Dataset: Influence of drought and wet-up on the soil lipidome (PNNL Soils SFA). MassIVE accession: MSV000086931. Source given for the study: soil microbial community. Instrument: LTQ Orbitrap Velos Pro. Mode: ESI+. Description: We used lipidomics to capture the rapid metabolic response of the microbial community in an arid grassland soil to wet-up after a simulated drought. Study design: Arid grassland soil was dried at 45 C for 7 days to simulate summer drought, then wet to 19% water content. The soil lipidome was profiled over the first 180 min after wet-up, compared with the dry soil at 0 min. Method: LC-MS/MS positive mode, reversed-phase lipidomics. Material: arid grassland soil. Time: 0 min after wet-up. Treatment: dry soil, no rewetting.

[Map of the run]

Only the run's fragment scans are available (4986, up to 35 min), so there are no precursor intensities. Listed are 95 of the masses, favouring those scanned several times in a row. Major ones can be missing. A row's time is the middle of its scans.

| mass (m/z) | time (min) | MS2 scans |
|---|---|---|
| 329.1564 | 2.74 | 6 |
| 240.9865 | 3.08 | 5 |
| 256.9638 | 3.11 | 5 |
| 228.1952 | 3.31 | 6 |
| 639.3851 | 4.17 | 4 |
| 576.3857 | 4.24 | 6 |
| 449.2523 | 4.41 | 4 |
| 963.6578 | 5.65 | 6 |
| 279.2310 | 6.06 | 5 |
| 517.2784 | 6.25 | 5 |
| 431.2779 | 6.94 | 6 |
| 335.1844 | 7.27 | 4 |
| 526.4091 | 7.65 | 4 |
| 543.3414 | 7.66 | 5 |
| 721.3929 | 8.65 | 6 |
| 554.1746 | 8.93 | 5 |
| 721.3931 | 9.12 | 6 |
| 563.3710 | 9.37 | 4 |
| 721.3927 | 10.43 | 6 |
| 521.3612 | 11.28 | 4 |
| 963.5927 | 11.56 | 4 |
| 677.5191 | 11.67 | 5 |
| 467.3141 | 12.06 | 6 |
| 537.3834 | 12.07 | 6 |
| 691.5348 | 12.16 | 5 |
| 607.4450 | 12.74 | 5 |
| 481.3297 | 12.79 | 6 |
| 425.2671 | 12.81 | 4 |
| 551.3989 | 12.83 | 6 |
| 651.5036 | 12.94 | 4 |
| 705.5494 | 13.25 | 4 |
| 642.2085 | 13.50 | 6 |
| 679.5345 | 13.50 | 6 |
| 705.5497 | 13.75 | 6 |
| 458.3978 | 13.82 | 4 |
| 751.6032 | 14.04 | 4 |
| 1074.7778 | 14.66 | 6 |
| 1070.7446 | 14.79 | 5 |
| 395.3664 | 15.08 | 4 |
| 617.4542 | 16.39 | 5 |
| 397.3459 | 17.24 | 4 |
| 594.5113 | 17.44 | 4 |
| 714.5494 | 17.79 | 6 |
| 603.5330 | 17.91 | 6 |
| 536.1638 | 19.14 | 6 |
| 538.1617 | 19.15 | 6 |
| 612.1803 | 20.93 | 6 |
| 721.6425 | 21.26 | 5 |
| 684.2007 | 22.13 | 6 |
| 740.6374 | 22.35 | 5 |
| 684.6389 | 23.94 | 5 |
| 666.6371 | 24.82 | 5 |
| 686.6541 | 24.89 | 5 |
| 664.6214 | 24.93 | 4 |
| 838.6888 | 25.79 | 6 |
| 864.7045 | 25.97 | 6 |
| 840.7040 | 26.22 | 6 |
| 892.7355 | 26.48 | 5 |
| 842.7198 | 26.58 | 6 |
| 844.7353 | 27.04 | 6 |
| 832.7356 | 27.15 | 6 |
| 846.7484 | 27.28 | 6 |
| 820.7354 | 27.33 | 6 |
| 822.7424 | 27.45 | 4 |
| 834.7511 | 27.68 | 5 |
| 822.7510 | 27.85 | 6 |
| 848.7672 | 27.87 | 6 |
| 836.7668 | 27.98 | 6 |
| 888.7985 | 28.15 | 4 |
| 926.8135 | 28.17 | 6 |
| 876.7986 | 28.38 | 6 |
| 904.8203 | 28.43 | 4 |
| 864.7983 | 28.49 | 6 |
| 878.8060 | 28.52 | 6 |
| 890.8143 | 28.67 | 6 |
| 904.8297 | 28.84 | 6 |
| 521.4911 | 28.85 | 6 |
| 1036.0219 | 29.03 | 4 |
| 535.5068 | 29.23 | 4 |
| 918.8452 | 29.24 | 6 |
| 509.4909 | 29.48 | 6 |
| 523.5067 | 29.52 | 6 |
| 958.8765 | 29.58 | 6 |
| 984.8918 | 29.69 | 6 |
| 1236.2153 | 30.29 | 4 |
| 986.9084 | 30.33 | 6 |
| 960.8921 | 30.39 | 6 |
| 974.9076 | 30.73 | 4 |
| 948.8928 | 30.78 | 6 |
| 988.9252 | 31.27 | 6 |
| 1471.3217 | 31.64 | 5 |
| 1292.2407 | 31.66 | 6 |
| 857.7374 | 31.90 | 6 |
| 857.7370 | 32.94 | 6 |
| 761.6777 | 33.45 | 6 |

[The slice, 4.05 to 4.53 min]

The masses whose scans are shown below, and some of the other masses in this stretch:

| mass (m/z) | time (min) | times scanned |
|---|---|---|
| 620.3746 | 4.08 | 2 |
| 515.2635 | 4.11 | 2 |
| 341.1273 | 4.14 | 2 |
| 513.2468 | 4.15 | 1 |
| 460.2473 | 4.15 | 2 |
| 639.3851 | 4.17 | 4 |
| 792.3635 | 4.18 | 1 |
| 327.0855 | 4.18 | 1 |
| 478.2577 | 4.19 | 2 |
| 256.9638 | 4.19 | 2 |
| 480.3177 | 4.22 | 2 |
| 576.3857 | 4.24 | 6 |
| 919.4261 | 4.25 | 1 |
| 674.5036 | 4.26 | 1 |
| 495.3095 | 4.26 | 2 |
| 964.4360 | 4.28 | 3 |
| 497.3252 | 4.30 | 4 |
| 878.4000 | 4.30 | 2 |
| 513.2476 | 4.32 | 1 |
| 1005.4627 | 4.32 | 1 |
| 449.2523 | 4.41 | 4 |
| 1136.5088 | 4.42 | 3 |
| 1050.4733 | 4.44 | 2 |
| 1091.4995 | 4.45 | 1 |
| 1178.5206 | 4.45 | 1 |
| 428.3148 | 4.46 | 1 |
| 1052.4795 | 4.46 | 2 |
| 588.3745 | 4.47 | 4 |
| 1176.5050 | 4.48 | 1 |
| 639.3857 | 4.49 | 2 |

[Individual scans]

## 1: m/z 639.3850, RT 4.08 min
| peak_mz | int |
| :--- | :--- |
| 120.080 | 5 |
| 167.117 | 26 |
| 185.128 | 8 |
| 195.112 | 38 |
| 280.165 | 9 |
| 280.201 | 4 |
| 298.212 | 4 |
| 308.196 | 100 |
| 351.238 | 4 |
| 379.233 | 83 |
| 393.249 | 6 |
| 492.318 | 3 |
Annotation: Best ion formula, uncertain: C34H51N6O6+. Estimated probability 0.82. Class: Carboxylic acids and derivatives.

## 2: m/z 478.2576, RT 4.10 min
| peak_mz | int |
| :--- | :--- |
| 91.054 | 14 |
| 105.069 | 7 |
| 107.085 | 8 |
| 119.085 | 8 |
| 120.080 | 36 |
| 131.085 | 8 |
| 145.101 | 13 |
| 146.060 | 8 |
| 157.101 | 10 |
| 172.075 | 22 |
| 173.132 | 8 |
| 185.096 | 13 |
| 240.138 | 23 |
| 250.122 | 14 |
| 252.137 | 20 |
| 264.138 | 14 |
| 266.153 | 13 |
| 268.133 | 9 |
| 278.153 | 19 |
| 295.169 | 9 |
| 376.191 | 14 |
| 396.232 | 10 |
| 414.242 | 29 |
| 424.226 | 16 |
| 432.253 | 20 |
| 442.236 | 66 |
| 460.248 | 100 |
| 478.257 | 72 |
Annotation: Ion formula C29H36NO5+; adduct and structure open. Estimated probability 1.00.

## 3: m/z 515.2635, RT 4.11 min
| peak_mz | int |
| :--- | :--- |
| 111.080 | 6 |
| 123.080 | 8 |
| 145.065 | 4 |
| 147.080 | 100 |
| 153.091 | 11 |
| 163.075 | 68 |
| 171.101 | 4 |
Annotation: Ranked ion formulas (unconfirmed): C29H39O8+ 0.52. By mass alone: 123.080 C8H11O+, 111.080 C7H11O+.

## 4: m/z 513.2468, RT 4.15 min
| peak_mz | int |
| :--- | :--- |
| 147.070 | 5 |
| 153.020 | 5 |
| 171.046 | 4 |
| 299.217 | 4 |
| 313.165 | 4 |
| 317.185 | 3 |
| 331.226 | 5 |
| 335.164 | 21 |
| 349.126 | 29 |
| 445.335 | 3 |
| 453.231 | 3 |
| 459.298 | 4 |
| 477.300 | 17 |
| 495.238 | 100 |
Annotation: Best ion formula, uncertain: C29H37O8+. Estimated probability 0.53.

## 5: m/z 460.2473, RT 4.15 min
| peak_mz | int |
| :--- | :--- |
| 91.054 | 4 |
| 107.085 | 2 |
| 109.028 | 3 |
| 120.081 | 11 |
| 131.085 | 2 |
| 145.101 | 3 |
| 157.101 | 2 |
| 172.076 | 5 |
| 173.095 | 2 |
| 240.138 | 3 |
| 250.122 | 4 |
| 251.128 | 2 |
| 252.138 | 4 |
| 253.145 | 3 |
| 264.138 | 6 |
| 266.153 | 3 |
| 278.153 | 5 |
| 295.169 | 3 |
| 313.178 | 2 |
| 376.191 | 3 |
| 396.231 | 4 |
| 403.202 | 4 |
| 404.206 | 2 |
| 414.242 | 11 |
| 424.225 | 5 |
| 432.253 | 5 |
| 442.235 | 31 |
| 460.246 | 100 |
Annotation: Ion formula C29H34NO4+; adduct and structure open. Estimated probability 1.00.

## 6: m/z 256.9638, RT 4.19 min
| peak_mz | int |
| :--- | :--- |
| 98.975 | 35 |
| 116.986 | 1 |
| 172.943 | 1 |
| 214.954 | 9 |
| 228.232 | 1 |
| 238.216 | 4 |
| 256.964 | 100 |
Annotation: Reads as inorganic or metal-containing ion. Estimated probability 0.80.

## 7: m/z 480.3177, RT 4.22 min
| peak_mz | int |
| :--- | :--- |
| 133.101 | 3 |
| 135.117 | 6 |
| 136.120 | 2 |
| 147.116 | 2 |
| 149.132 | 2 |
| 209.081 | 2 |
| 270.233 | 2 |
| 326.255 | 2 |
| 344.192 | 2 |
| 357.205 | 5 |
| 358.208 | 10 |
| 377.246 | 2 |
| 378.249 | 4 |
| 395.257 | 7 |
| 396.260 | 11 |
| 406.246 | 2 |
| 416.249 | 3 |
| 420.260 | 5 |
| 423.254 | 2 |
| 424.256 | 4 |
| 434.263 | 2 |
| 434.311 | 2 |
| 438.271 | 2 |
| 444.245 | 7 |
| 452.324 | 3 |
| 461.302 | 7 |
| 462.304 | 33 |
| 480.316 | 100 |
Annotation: Neutral losses: CO to 452.324, C4H8 to 424.256. By mass alone: 149.132 C11H17+, 135.117 C10H15+, 133.101 C10H13+.

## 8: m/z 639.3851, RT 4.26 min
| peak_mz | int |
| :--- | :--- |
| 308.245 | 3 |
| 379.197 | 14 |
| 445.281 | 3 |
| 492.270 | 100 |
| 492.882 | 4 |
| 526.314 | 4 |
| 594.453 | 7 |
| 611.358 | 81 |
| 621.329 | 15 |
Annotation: Best ion formula, uncertain: C34H51N6O6+. This scan alone may not settle the call. Estimated probability 0.81.

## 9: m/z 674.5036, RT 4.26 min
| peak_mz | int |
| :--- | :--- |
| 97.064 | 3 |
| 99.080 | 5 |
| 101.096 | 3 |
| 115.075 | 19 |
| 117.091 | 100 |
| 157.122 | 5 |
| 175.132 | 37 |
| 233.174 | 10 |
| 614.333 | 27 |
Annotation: Likely PPG (11), CC(O)COC(C)COC(C)COC(C)COC(C)COC(C)COC(C)COC(C)COC(C)COC(C)COC(C)CO (C33H68O12, [M+NH4]+). Estimated probability 0.70. Class: Organooxygen compounds.
Candidates for C33H68O12 [M+NH4]+, with the chance of each: 70% PPG (11), CC(O)COC(C)COC(C)COC(C)COC(C)COC(C)COC(C)COC(C)COC(C)COC(C)COC(C)CO; 30% something else

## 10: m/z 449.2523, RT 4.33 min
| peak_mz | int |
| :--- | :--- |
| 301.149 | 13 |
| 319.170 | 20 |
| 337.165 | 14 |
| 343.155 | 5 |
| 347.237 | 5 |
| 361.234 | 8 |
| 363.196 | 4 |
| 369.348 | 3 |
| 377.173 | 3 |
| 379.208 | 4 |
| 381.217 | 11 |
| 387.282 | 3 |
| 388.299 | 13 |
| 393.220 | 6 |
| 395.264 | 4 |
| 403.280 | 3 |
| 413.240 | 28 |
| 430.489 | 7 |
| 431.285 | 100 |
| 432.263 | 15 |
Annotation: Ion formula C25H37O7+; adduct and structure open. This scan alone may not settle the call. Some main peaks are unassigned, so the spectrum may be mixed.

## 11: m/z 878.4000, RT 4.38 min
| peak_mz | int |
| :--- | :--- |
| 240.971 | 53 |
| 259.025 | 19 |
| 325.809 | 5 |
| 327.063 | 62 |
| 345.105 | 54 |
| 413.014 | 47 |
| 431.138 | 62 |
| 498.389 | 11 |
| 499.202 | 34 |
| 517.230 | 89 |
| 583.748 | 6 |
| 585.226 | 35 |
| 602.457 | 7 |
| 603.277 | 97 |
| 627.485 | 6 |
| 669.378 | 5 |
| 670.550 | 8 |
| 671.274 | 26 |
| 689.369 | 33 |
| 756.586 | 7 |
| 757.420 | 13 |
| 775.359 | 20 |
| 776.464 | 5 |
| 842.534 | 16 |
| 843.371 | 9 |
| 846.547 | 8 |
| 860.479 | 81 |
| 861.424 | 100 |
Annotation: Best ion formula, uncertain: C40H64NO20+. This ion alone may not settle the call. Estimated probability 0.77.

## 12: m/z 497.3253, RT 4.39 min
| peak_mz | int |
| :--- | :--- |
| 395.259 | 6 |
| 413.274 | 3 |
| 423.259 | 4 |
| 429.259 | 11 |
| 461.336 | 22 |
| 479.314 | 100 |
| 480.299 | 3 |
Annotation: Ion formula C31H45O5+; adduct and structure open. This scan alone may not settle the call. Estimated probability 0.91.

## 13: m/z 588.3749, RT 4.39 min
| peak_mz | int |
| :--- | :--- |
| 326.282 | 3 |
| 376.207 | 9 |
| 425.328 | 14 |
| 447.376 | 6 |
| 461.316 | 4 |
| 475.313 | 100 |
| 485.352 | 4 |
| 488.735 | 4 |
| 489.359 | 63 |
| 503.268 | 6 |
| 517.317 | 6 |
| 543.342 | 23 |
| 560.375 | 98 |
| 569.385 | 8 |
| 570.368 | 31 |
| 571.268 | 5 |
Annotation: Best ion formula, uncertain: C31H50N5O6+. This scan alone may not settle the call.

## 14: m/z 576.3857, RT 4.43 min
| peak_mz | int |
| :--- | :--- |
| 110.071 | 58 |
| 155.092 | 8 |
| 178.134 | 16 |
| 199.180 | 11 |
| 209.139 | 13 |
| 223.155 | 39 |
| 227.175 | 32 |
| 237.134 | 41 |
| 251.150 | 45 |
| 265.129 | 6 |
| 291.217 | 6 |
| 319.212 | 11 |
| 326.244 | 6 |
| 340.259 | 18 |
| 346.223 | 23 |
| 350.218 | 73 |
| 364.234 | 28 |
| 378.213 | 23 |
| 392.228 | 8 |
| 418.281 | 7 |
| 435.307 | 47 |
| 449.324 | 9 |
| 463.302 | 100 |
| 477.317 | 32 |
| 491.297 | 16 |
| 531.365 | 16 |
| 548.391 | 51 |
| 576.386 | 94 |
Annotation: Likely formula C29H49N7O5 ([M+H]+, ion C29H50N7O5+). Estimated probability 0.88. Class: Carboxylic acids and derivatives.

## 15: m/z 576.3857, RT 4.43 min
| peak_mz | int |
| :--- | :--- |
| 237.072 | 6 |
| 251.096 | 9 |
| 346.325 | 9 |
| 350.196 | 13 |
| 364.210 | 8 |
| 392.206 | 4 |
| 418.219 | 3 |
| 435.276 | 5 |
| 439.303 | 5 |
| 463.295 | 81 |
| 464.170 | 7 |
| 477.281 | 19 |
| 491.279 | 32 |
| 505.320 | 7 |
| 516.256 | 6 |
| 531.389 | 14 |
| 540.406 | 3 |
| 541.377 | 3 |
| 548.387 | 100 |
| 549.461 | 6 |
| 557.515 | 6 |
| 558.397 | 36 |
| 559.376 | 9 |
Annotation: Best ion formula, uncertain: C29H50N7O5+. This scan alone may not settle the call.

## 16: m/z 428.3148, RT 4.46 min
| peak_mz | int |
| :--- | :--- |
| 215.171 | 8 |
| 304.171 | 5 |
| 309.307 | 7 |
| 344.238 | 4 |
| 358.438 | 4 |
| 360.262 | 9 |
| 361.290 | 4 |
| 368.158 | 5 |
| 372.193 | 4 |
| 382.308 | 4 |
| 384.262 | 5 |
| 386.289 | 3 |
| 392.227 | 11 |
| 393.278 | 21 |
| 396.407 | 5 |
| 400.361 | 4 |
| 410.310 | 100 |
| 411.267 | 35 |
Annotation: Best ion formula, uncertain: C27H42NO3+.

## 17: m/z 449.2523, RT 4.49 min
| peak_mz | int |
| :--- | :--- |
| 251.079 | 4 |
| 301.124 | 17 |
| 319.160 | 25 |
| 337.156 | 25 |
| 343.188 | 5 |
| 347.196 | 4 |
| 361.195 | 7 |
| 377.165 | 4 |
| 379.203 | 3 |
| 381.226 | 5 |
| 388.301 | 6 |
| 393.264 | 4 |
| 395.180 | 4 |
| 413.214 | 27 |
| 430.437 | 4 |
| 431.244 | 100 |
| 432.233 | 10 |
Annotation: Best ion formula, uncertain: C25H37O7+. This scan alone may not settle the call. Some main peaks are unassigned, so the spectrum may be mixed.

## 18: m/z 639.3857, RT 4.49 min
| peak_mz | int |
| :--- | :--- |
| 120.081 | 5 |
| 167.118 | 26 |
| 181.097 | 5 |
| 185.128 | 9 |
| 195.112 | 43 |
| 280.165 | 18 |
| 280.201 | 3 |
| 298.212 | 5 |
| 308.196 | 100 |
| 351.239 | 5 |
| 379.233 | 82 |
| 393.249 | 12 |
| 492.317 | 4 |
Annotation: Best ion formula, uncertain: C34H51N6O6+. Estimated probability 0.82. Class: Carboxylic acids and derivatives.

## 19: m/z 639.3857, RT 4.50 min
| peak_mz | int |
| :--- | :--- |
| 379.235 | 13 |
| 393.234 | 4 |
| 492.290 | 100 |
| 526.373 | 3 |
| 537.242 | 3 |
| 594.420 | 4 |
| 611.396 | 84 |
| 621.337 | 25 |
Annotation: Best ion formula, uncertain: C34H51N6O6+. This scan alone may not settle the call. Estimated probability 0.81.

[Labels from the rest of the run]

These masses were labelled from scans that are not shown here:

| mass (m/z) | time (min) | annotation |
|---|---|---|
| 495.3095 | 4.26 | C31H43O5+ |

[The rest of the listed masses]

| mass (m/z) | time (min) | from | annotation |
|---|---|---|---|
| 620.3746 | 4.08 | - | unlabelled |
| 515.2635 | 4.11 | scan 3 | unlabelled |
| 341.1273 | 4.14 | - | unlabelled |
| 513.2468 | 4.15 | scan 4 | tentatively C29H37O8+ |
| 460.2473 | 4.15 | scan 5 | C29H34NO4+ |
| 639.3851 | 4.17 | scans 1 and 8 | tentatively C34H51N6O6+ |
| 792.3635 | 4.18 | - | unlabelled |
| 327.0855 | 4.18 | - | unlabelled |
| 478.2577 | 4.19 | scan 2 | C29H36NO5+ |
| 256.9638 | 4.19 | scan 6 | probably an inorganic or metal-containing ion |
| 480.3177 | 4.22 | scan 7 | unlabelled |
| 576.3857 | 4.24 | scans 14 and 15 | probably C29H49N7O5 [M+H]+ |
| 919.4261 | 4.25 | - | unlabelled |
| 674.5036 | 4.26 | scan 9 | likely PPG (11), C33H68O12 [M+NH4]+, usually a lab contaminant |
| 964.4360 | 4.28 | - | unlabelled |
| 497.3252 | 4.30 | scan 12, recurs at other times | probably C31H45O5+ (perhaps background, or a peak's tail) |
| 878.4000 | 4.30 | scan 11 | tentatively C40H64NO20+ |
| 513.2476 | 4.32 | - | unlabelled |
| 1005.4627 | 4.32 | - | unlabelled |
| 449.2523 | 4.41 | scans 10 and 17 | probably C25H37O7+ (the spectrum may be mixed) |
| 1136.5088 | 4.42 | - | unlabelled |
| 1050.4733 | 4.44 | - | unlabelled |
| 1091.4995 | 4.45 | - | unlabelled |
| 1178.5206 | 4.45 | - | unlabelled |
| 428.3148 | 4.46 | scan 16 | tentatively C27H42NO3+ |
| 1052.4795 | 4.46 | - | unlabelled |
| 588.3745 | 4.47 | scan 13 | tentatively C31H50N5O6+ |
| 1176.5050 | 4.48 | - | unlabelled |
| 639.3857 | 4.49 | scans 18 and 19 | tentatively C34H51N6O6+ |